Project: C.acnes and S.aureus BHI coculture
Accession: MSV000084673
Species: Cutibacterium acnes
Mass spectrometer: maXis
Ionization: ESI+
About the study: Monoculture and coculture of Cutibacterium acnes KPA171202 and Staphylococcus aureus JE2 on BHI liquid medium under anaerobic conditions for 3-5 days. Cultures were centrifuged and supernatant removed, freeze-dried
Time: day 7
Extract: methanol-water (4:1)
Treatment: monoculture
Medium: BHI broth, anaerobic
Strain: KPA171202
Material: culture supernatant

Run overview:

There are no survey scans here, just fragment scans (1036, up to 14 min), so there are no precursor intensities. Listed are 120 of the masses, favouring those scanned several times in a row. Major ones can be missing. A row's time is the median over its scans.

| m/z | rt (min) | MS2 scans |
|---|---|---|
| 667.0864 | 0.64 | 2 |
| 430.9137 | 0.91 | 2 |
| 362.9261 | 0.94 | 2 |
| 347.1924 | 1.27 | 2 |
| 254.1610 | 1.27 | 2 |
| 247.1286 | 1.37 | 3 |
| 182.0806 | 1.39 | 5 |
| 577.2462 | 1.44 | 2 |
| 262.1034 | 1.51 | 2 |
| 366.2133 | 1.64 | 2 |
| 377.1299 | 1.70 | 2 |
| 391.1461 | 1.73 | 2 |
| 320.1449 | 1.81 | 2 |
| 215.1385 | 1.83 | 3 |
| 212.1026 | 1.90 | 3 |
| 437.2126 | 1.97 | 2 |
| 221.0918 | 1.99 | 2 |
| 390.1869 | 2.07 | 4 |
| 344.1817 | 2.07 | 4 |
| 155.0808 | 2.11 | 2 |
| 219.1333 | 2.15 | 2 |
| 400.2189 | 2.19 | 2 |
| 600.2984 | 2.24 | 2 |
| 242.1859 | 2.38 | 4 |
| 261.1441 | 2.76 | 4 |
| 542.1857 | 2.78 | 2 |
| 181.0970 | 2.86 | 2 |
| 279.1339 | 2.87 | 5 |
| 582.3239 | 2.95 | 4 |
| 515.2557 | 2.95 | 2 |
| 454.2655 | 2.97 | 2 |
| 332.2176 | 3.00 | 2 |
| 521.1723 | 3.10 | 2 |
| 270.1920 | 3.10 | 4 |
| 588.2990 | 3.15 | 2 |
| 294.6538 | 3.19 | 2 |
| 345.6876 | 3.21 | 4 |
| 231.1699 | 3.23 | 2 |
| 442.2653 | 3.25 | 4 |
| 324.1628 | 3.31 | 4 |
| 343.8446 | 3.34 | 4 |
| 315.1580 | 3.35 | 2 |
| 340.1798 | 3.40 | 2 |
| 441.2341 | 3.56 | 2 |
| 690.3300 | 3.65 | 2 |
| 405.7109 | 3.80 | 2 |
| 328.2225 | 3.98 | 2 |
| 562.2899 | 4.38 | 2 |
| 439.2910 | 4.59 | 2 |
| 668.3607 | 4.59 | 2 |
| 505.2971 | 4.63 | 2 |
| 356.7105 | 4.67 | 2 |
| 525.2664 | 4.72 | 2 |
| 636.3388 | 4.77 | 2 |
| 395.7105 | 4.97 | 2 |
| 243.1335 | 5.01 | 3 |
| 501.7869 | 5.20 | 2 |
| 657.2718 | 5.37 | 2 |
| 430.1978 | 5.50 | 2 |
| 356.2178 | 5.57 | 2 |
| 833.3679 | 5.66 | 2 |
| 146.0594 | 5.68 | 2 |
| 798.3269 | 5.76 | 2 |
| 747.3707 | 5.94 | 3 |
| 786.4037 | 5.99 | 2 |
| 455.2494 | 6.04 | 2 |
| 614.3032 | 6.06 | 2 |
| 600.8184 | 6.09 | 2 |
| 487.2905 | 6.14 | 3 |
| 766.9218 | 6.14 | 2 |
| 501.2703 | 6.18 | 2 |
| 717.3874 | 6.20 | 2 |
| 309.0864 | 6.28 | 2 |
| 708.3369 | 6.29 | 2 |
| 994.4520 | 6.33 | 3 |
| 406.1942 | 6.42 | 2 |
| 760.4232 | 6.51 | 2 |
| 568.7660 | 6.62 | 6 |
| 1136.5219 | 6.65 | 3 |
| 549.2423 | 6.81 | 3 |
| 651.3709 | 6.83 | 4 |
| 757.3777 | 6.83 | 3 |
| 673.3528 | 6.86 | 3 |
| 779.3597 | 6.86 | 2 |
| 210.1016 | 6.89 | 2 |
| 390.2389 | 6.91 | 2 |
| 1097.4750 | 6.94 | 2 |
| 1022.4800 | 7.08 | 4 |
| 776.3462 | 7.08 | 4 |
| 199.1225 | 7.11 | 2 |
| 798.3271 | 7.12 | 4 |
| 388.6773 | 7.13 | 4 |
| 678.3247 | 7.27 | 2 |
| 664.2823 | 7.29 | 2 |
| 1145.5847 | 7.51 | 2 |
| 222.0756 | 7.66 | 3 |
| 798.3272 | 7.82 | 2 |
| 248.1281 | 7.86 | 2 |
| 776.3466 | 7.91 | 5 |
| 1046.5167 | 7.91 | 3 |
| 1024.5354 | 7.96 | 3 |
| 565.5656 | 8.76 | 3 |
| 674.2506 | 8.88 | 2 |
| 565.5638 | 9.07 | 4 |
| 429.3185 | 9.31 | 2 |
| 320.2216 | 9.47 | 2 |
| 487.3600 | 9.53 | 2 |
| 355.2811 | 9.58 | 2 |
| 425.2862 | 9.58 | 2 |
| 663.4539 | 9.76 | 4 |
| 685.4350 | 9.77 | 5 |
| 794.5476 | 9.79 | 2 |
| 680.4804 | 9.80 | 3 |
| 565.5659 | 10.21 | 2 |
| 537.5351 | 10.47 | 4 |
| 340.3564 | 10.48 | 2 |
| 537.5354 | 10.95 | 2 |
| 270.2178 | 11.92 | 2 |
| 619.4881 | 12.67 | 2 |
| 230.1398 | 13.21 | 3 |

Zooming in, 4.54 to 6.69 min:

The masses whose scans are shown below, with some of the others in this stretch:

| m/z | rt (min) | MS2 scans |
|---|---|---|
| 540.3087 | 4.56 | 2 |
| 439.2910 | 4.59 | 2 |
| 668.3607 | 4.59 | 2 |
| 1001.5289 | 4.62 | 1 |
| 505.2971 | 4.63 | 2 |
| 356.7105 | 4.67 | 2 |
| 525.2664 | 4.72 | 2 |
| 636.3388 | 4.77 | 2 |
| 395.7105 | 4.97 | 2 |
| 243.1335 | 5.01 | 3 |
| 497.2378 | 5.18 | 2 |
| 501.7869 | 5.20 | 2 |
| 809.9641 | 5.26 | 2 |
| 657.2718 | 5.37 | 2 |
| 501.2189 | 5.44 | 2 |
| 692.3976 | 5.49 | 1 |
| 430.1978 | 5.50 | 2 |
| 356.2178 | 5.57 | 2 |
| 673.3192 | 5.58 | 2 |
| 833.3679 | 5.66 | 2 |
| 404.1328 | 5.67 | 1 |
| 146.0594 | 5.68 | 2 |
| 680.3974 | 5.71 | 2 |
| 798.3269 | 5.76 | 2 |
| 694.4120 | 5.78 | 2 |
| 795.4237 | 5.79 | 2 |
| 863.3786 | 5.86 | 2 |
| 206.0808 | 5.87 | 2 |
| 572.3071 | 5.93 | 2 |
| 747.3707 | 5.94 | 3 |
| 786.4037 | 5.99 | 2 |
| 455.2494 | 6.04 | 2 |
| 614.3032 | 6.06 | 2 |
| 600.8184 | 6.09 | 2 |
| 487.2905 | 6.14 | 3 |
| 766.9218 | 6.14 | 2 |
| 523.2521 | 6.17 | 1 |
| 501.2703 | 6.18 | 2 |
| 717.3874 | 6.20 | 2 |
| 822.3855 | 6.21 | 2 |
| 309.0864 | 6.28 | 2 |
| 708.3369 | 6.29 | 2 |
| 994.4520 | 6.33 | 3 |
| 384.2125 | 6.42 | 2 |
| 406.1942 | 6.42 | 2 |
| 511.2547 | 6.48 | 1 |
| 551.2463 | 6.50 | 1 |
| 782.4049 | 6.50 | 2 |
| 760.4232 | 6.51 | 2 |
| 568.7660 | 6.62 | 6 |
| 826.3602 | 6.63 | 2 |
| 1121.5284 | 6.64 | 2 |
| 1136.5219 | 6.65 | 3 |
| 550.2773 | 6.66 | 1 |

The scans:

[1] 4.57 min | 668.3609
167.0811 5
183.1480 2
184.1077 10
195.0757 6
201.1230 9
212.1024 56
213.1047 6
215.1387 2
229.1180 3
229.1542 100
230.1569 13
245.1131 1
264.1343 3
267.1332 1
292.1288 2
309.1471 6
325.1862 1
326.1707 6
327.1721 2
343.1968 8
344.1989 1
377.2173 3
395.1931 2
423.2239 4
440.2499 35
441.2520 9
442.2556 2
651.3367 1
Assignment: Ion C30H50N7O10+, likely [M+H]+ of C30H49N7O10; structure open. Estimated probability 1.00. Class: Peptidomimetics.

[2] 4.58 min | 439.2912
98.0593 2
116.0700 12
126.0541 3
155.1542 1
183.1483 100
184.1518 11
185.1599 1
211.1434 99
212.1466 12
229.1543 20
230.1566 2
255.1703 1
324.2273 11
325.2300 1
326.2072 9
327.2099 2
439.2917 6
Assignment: Ion C22H39N4O5+, likely [M+H]+ of C22H38N4O5; structure open. Estimated probability 0.97. Class: Polypeptides.
Structure candidates for C22H38N4O5 [M+H]+, most likely first:
CC(C)CC(N)C(=O)N1CCCC1C(=O)NC(CC(C)C)C(=O)N1CCCC1C(=O)O (in silico): 7%
CCC(C)C(N)C(=O)N1CCCC1C(=O)NC(CC(C)C)C(=O)N1CCCC1C(=O)O (in silico): 4%
CCC(C)C(NC(=O)C1CCCN1C(=O)C(N)CC(C)C)C(=O)N1CCCC1C(=O)O (in silico): 3%
something else: 86%

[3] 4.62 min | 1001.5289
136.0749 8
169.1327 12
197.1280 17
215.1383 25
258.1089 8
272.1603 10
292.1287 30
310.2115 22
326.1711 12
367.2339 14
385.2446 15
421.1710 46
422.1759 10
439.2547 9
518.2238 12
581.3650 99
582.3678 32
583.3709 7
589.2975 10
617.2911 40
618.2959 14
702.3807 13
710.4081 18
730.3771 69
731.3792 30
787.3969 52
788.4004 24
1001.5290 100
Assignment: Ion C47H73N10O14+, likely [M+H]+ of C47H72N10O14; structure open. Estimated probability 0.85. Class: Carboxylic acids and derivatives.
Structure candidates for C47H72N10O14 [M+H]+, most likely first:
CC(C)CC(NC(=O)C(NC(=O)C1CCCN1C(=O)C(CCC(=O)O)NC(=O)C(CCC(N)=O)NC(=O)C(N)Cc1ccc(O)cc1)C(C)C)C(=O)NCC(=O)N1CCCC1C(=O)NC(C(=O)O)C(C)C: 43%
something else: 57%

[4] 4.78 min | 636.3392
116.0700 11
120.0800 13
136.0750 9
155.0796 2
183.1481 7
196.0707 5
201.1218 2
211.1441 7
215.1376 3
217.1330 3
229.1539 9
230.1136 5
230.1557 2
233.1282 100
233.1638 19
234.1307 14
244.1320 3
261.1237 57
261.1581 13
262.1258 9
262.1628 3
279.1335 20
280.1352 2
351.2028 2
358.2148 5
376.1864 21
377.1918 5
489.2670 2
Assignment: Ion C34H46N5O7+, likely [M+H]+ of C34H45N5O7; structure open. Estimated probability 0.99.
Structure candidates for C34H45N5O7 [M+H]+, most likely first:
CCC(C)C(NC(=O)C(N)Cc1ccccc1)C(=O)N1CCCC1C(=O)NC(Cc1ccc(O)cc1)C(=O)N1CCCC1C(=O)O (in silico): 7%
CC(C)CC(NC(=O)C(N)Cc1ccccc1)C(=O)N1CCCC1C(=O)NC(Cc1ccc(O)cc1)C(=O)N1CCCC1C(=O)O (in silico): 5%
something else: 88%

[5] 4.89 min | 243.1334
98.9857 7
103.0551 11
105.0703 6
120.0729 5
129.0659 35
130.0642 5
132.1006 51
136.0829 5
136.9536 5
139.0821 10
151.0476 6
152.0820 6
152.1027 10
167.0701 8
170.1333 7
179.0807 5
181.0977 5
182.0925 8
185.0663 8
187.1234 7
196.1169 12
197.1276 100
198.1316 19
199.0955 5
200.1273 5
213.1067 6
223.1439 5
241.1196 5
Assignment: Ion C11H19N2O4+, likely [M+H]+ of C11H18N2O4; structure open. Estimated probability 0.95.
Structure candidates for C11H18N2O4 [M+H]+, most likely first:
Pyroglutamylleucine, CC(C)CC(NC(=O)C1CCC(=O)N1)C(=O)O: 20%
PyroglutamylIsoleucine, CCC(C)C(NC(=O)C1CCC(=O)N1)C(=O)O: 12%
something else: 68%

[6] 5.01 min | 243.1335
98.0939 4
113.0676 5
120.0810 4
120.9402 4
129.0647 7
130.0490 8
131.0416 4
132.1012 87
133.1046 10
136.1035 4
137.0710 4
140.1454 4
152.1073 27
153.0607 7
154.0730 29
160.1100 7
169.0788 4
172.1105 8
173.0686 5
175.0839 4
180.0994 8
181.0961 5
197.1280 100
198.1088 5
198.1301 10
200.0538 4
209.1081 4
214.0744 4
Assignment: Ion formula C11H19N2O4+; adduct and structure open. Estimated probability 1.00. Class: Carboxylic acids and derivatives.
Structure candidates for C11H18N2O4 [M+H]+, most likely first:
Pyroglutamylleucine, CC(C)CC(NC(=O)C1CCC(=O)N1)C(=O)O: 25%
something else: 75%

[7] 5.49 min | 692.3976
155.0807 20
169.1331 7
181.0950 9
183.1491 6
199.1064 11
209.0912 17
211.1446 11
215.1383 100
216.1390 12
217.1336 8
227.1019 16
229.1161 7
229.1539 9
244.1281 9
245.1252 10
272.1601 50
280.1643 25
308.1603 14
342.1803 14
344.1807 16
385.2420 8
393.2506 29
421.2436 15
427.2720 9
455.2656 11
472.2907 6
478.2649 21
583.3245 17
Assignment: Small ions: 169.1331 C9H17N2O+, 155.0807 C7H11N2O2+. No confident formula. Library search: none.

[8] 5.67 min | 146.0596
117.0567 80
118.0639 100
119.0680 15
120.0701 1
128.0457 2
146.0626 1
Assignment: Ion formula C9H8NO+; adduct and structure open. Estimated probability 1.00.

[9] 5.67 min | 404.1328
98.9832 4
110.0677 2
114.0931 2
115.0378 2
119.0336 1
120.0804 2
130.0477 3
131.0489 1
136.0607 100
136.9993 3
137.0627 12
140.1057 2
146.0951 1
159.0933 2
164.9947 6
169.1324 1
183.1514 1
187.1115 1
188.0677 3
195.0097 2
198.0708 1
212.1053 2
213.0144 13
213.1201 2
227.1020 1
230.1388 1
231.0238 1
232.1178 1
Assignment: [M+H]+ of C14H22N5O7P; a weak lead is B-Factor, CCCCOP(=O)(O)OC1C(CO)OC(n2cnc3c(N)ncnc32)C1O or something close to it. Estimated probability 0.51.
Structure candidates for C14H22N5O7P [M+H]+, most likely first:
B-Factor, CCCCOP(=O)(O)OC1C(CO)OC(n2cnc3c(N)ncnc32)C1O: 25%
something else: 75%

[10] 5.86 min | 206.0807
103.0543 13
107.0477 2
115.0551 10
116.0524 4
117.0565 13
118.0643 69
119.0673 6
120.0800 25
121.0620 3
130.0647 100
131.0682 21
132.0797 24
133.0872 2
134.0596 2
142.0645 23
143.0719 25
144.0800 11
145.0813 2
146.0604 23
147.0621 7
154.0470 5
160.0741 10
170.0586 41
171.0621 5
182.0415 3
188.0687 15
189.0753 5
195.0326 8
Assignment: [M+H]+ of Indolelactic acid (C11H11NO3); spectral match. O=C(O)C(O)Cc1c[nH]c2ccccc12

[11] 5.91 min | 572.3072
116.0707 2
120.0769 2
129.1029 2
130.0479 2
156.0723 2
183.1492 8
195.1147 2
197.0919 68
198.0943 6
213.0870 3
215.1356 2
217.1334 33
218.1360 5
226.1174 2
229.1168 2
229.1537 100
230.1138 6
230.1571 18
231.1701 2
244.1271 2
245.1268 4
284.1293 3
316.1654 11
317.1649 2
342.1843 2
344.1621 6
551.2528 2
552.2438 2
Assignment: Ion C29H42N5O7+, likely [M+H]+ of C29H41N5O7; structure open. Estimated probability 0.96.

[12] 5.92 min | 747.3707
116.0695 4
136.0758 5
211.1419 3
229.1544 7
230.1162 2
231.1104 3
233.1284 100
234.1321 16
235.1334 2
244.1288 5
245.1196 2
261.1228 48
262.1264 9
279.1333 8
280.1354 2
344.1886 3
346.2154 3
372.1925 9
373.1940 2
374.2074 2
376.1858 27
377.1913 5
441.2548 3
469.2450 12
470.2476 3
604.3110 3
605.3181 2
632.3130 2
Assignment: Ion C39H51N6O9+, likely [M+H]+ of C39H50N6O9; structure open. Estimated probability 0.96.

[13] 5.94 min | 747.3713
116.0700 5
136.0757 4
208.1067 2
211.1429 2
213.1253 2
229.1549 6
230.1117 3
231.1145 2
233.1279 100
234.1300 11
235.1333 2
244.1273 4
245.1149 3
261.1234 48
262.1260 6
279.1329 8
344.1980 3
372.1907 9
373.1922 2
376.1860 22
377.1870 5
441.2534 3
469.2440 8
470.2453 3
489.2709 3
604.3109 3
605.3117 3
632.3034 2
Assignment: Ion C39H51N6O9+, likely [M+H]+ of C39H50N6O9; structure open. Estimated probability 0.96.

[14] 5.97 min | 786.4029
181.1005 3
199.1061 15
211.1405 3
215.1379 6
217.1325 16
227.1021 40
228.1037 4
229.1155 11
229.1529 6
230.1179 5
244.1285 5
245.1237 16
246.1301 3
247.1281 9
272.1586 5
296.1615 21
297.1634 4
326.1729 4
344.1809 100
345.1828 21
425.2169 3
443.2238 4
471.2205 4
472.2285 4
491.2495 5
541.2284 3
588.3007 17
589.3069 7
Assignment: Ion C38H56N7O11+, likely [M+H]+ of C38H55N7O11; structure open. Estimated probability 0.80.

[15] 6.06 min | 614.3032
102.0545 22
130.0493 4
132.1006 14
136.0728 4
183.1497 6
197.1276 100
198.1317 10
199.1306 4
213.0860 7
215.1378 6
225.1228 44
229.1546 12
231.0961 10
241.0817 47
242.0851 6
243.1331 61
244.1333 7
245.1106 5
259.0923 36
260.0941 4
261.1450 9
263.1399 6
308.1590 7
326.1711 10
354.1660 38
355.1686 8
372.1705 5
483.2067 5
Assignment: Ion formula C27H44N5O11+; adduct and structure open. Estimated probability 0.91.

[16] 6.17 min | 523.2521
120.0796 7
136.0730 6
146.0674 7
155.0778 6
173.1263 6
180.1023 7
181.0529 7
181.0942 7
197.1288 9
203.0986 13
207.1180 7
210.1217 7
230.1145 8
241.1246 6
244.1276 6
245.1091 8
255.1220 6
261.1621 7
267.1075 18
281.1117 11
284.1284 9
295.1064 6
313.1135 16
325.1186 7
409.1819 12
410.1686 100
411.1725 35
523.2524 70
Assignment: Tentative composition C26H36N4NaO6+. Another ion of the same compound would help confirm this. Estimated probability 0.65.

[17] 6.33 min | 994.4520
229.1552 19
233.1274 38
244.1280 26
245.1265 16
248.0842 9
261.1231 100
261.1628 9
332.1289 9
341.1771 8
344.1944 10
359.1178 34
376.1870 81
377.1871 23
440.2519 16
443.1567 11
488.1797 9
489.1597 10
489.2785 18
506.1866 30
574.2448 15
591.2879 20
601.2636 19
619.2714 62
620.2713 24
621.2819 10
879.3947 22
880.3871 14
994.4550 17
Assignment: Tentative composition C47H64N9O15+. Estimated probability 0.61.

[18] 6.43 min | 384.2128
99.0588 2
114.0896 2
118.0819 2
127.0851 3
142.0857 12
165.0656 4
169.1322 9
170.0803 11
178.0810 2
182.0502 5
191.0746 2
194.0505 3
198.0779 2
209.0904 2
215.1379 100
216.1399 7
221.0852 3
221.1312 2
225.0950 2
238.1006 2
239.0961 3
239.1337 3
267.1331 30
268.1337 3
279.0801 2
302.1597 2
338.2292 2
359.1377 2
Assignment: Ion C18H30N3O6+, likely [M+H]+ of C18H29N3O6; structure open. Estimated probability 0.96.

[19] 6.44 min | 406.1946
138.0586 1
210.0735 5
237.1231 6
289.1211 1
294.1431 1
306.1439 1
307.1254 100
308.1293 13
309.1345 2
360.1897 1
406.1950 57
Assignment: Elutes with scan 18, and the two masses fit one molecule, C18H29N3O6, as [M+H]+ there and [M+Na]+ here. The ion is then C18H29N3NaO6+.

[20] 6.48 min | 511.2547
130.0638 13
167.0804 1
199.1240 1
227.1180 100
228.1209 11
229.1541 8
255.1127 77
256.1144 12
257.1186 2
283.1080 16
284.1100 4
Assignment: Ion C27H35N4O6+, likely [M+H]+ of C27H34N4O6; structure open.

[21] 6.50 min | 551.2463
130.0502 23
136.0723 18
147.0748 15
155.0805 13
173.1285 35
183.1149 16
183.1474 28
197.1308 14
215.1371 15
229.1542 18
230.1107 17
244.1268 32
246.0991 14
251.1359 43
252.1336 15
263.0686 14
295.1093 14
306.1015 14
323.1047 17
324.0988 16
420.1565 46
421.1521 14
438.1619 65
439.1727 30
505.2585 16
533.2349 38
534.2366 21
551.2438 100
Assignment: Neutral losses: H2O to 533.2349. No confident formula. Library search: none.

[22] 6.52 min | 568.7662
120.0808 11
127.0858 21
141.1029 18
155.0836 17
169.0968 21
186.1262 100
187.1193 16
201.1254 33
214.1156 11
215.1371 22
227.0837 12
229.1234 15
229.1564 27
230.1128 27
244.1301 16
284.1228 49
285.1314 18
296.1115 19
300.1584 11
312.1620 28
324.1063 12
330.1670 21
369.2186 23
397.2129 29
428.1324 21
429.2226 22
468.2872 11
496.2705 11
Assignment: Small ions: 169.0968 C8H13N2O2+, 127.0858 C6H11N2O+, 120.0808 C8H10N+. No confident formula. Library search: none.

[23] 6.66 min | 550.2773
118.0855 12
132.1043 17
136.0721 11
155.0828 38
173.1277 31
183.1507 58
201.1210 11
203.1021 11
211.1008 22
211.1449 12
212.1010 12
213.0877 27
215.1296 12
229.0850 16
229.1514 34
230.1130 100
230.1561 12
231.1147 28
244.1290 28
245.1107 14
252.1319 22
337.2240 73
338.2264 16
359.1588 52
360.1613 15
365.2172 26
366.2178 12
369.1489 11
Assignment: Small ions: 173.1277 C8H17N2O2+, 118.0855 C5H12NO2+. No confident formula. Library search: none.

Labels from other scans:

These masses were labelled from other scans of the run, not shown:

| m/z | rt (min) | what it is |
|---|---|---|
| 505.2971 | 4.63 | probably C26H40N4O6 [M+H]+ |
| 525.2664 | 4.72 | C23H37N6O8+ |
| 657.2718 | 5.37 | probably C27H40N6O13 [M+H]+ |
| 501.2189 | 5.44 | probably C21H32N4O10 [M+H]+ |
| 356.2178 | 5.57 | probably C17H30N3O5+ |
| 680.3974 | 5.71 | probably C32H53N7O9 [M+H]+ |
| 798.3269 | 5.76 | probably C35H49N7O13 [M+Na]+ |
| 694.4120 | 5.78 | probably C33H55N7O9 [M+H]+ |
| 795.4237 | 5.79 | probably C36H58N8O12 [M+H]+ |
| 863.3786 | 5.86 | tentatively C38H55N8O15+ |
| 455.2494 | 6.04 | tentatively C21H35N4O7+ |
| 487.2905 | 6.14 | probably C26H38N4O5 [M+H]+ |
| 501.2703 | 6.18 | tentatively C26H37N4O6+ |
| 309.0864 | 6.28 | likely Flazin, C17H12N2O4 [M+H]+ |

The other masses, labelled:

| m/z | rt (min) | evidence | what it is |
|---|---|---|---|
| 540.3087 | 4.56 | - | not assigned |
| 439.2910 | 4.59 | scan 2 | probably C22H38N4O5 [M+H]+ |
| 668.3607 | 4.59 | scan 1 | probably C30H49N7O10 [M+H]+ |
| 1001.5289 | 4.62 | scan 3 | probably C47H72N10O14 [M+H]+ |
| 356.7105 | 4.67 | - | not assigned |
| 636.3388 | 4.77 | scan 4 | probably C34H45N5O7 [M+H]+ |
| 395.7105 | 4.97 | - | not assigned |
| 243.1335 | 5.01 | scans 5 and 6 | probably C11H18N2O4 [M+H]+ |
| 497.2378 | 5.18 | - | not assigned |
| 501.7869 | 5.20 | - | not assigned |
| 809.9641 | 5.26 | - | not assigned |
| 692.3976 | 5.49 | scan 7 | not assigned |
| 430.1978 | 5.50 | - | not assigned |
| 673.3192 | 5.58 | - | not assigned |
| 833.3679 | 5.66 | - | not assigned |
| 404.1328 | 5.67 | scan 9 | tentatively B-Factor or an isomer, C14H22N5O7P [M+H]+ |
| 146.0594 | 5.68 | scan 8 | C9H8NO+ |
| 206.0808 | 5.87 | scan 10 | putatively Indolelactic acid, C11H11NO3 [M+H]+ |
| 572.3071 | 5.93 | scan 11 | probably C29H41N5O7 [M+H]+ |
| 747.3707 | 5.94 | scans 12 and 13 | probably C39H50N6O9 [M+H]+ |
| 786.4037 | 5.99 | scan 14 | probably C38H55N7O11 [M+H]+ |
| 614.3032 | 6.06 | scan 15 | C27H44N5O11+ |
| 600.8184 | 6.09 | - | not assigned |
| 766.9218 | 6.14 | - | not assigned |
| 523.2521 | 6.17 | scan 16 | tentatively C26H36N4NaO6+ |
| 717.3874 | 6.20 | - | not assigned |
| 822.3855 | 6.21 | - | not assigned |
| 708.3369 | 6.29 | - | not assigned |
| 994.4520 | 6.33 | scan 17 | tentatively C47H64N9O15+ |
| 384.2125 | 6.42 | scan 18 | probably C18H29N3O6 [M+H]+ |
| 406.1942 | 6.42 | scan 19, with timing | probably [M+Na]+ of the molecule that gives 384.2125 (C18H29N3O6) |
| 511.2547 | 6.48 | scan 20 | probably C27H34N4O6 [M+H]+ |
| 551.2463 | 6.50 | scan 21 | not assigned |
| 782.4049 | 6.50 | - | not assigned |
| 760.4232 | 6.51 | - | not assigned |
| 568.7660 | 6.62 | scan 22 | not assigned |
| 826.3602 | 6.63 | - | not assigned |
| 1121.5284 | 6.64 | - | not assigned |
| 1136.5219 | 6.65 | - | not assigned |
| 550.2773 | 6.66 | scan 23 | not assigned |

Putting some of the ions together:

- At 6.42 min, 2 masses probably come from one molecule, C18H29N3O6: 384.2125 [M+H]+ and 406.1942 [M+Na]+.